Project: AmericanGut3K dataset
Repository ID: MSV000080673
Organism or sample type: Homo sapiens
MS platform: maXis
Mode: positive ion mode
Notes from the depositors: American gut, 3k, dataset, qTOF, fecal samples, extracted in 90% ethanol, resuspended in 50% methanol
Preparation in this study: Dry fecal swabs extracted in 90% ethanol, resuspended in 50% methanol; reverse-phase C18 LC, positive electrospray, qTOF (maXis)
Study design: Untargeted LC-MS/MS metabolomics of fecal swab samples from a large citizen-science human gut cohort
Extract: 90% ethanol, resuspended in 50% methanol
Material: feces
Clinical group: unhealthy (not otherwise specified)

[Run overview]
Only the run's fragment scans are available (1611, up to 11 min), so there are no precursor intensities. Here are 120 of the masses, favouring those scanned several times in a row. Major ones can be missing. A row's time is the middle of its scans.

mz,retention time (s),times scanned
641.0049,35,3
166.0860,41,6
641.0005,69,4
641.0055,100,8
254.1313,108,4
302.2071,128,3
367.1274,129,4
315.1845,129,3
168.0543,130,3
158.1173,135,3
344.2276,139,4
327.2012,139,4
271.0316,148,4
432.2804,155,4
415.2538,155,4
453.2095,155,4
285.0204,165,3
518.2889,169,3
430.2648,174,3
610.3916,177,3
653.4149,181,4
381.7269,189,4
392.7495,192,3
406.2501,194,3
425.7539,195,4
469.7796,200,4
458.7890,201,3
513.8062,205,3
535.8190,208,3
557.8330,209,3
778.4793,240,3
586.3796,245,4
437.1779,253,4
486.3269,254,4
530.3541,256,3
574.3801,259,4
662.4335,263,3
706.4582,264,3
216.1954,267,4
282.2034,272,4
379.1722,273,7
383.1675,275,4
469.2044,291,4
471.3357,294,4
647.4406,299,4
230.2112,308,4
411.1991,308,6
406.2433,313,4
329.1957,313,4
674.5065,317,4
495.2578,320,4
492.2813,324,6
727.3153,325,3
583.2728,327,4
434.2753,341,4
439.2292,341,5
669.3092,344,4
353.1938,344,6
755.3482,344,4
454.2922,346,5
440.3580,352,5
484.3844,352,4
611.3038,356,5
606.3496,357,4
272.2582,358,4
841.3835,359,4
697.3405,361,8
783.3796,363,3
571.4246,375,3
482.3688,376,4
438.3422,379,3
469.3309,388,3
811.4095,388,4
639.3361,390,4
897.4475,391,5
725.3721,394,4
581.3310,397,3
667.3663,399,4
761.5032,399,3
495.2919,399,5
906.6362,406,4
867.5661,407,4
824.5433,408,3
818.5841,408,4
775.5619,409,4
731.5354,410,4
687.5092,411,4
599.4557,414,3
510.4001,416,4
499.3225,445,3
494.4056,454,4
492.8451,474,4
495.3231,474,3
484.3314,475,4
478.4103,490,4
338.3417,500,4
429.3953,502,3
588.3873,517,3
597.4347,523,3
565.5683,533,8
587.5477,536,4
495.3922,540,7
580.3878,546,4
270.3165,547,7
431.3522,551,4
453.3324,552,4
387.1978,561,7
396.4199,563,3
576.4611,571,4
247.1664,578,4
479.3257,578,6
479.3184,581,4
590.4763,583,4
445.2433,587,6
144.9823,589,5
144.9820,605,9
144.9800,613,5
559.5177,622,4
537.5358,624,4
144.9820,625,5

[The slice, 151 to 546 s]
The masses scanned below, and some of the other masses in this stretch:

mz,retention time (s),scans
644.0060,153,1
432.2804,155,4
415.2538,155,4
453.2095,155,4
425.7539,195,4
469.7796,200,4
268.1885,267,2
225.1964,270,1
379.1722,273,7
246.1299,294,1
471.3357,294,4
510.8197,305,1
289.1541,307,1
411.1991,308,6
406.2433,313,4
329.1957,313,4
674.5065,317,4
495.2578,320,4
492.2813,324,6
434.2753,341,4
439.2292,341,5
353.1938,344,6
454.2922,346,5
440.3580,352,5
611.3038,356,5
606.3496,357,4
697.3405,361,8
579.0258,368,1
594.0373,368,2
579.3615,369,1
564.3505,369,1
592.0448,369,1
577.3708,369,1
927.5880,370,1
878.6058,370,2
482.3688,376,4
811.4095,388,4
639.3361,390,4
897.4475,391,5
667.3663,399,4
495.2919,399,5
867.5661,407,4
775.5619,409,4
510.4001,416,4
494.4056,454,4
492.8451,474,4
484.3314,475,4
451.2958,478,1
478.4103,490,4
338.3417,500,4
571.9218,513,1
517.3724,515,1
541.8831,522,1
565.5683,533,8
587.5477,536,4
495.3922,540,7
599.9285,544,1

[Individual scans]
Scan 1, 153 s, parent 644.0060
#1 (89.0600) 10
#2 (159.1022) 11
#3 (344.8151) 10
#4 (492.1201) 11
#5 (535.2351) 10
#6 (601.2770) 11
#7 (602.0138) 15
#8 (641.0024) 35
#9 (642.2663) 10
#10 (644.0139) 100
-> Small ions: 159.1022 C8H15O3+, 89.0600 C4H9O2+. Possible markers: 89.0600 (polyethylene glycol unit).

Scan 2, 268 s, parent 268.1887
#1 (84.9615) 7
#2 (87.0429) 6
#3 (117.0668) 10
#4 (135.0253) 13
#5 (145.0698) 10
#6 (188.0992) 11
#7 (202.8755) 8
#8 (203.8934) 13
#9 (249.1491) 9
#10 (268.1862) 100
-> Composition C13H27NNaO3+; not identified further. This ion alone may not settle the call.

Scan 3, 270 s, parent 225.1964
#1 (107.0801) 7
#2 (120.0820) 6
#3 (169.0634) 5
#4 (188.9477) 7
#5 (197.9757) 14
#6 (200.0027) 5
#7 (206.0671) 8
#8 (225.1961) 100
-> Best ion formula, uncertain: C13H25N2O+. This scan alone may not settle the call.

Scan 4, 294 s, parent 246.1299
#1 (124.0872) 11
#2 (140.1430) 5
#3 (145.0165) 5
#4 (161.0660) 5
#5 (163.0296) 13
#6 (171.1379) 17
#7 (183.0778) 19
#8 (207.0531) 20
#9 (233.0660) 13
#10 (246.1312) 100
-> Small ions: 171.1379 C10H19O2+.

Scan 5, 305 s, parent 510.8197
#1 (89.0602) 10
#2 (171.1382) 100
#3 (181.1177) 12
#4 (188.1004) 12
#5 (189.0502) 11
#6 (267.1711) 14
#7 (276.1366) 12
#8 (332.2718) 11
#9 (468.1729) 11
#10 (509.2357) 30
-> Small ions: 171.1382 C10H19O2+, 89.0602 C4H9O2+.

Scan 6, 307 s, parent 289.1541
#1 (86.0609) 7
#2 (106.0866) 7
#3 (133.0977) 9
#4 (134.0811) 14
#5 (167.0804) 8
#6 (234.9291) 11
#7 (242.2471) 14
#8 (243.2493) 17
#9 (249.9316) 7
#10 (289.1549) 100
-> Composition C12H27NaO4P+; not identified further. This ion alone may not settle the call.

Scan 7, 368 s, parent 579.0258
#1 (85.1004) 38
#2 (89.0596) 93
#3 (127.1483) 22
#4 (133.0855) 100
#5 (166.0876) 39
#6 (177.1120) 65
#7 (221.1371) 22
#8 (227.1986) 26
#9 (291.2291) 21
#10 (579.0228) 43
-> Small ions: 127.1483 C9H19+, 89.0596 C4H9O2+, 85.1004 C6H13+. Possible markers: 89.0596 (polyethylene glycol unit).

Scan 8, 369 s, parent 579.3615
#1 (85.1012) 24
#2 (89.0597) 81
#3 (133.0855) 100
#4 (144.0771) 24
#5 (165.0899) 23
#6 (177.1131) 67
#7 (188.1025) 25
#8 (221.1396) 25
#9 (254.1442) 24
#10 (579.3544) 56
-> Small ions: 89.0597 C4H9O2+, 85.1012 C6H13+. Possible markers: 89.0597 (polyethylene glycol unit).

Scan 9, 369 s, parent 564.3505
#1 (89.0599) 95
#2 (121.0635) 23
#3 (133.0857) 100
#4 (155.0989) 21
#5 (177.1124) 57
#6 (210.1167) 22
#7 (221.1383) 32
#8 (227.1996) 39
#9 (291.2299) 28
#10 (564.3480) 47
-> Small ions: 89.0599 C4H9O2+. Possible markers: 89.0599 (polyethylene glycol unit).

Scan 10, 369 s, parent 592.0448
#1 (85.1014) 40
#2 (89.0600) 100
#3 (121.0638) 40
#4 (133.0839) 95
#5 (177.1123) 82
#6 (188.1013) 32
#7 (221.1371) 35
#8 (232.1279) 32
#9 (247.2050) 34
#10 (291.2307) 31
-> Small ions: 89.0600 C4H9O2+, 85.1014 C6H13+. Possible markers: 89.0600 (polyethylene glycol unit).

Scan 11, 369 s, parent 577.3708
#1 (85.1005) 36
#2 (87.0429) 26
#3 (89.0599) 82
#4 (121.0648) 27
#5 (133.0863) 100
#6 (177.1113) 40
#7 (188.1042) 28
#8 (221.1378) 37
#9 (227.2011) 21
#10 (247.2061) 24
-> Small ions: 133.0863 C6H13O3+, 89.0599 C4H9O2+, 87.0429 C4H7O2+, 85.1005 C6H13+. Possible markers: 133.0863 (polyethylene glycol unit), 89.0599 (polyethylene glycol unit).

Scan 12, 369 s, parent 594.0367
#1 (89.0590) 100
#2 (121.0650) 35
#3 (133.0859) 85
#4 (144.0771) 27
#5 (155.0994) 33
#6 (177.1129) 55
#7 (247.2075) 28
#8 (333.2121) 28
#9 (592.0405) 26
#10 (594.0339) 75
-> Small ions: 121.0650 C8H9O+, 89.0590 C4H9O2+. Possible markers: 89.0590 (polyethylene glycol unit).

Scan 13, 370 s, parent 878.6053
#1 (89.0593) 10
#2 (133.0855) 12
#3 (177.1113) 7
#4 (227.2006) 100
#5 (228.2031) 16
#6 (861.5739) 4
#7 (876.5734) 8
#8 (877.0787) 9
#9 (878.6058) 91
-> Fragment formulas: 227.2006 C14H27O2+, 133.0855 C6H13O3+, 89.0593 C4H9O2+. [M+NH4]+ of C42H84O17; probably CCCCCCCCCCCC(=O)OCCOCCOCCOCCOCCOCCOCCOCCOCCOCCOCCOCCOCCOCCOCCO or a near isomer. Estimated probability 0.76. Class: Fatty Acyls.

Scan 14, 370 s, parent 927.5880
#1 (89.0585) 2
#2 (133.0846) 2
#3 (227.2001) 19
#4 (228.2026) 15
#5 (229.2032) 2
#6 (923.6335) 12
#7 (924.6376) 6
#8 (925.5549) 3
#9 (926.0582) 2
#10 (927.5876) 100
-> Best ion formula, uncertain: C44H88NaO18+. This scan alone may not settle the call.

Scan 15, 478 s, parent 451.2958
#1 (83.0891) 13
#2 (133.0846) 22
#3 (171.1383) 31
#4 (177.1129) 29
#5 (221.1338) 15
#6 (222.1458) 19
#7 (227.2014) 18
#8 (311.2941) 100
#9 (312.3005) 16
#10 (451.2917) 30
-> Small ions: 171.1383 C10H19O2+.

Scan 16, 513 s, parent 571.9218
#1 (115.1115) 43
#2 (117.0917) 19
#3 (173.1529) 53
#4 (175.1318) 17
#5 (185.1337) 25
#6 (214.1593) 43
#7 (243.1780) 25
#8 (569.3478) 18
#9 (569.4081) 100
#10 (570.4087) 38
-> Small ions: 117.0917 C6H13O2+.

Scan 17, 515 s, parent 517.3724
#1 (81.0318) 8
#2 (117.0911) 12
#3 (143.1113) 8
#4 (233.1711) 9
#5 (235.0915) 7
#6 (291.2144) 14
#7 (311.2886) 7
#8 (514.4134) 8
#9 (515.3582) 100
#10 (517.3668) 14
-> Small ions: 117.0911 C6H13O2+.

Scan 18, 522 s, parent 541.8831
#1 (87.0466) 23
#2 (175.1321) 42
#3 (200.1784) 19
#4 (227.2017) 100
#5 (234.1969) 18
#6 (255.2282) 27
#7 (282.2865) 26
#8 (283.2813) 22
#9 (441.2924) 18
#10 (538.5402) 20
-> No annotation.

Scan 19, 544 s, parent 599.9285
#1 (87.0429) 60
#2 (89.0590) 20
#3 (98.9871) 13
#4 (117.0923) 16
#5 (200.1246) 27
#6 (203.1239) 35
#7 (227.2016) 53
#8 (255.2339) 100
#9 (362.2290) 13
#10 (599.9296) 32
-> Small ions: 89.0590 C4H9O2+, 87.0429 C4H7O2+. Possible markers: 89.0590 (polyethylene glycol unit).

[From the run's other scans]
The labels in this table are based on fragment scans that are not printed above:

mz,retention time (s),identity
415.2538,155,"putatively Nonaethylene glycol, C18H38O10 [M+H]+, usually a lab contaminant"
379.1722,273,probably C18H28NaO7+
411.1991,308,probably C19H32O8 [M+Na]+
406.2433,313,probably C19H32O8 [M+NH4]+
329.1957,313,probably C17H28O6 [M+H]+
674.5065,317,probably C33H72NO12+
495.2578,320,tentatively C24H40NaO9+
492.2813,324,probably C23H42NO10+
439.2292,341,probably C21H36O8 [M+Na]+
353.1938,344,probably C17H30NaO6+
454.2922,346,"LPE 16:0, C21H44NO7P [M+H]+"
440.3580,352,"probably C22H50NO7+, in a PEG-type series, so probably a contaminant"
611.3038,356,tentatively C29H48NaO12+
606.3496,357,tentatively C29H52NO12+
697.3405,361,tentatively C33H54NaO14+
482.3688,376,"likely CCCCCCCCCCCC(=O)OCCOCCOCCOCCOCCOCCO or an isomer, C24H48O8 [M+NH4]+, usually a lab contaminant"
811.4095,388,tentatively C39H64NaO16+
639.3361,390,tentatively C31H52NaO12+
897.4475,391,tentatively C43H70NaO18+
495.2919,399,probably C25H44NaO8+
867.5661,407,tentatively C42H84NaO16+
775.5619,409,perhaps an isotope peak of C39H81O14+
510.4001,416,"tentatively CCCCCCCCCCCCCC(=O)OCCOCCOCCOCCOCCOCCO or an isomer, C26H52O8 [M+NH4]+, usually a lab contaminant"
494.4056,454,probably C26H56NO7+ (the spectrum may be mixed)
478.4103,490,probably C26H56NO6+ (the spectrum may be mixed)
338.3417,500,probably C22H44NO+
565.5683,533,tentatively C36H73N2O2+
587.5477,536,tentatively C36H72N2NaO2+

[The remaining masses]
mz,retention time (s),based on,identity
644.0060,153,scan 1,no label
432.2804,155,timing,"probably [M+NH4]+ of the molecule that gives 415.2538 (putatively Nonaethylene glycol), usually a lab contaminant"
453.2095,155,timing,"probably [M+K]+ of the molecule that gives 415.2538 (putatively Nonaethylene glycol), usually a lab contaminant"
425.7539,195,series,"probably an ethoxylated polymer, in a series with steps of C2H4O"
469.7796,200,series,"probably an ethoxylated polymer, in a series with steps of C2H4O"
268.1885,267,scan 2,probably C13H27NNaO3+
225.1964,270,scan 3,tentatively C13H25N2O+
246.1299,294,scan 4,no label
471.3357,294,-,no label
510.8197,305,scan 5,no label
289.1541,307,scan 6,probably C12H27NaO4P+
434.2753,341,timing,probably [M+NH4]+ of the molecule that gives 439.2292 (C21H36O8)
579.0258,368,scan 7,no label
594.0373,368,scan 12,no label
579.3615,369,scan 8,no label
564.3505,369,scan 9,no label
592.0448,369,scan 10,no label
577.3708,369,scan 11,no label
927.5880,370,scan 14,tentatively C44H88NaO18+
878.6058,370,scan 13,"likely CCCCCCCCCCCC(=O)OCCOCCOCCOCCOCCOCCOCCOCCOCCOCCOCCOCCOCCOCCOCCO or an isomer, C42H84O17 [M+NH4]+, usually a lab contaminant"
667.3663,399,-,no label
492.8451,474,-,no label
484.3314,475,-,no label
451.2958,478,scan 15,no label
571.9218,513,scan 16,no label
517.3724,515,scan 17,no label
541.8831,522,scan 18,no label
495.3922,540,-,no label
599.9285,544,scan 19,no label

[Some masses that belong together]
- At 155 s, 3 masses probably come from one molecule, putatively Nonaethylene glycol (C18H38O10), usually a lab contaminant: 415.2538 [M+H]+, 432.2804 [M+NH4]+ and 453.2095 [M+K]+.
- At 341 s, 2 masses probably come from one molecule, C21H36O8: 439.2292 [M+Na]+ and 434.2753 [M+NH4]+.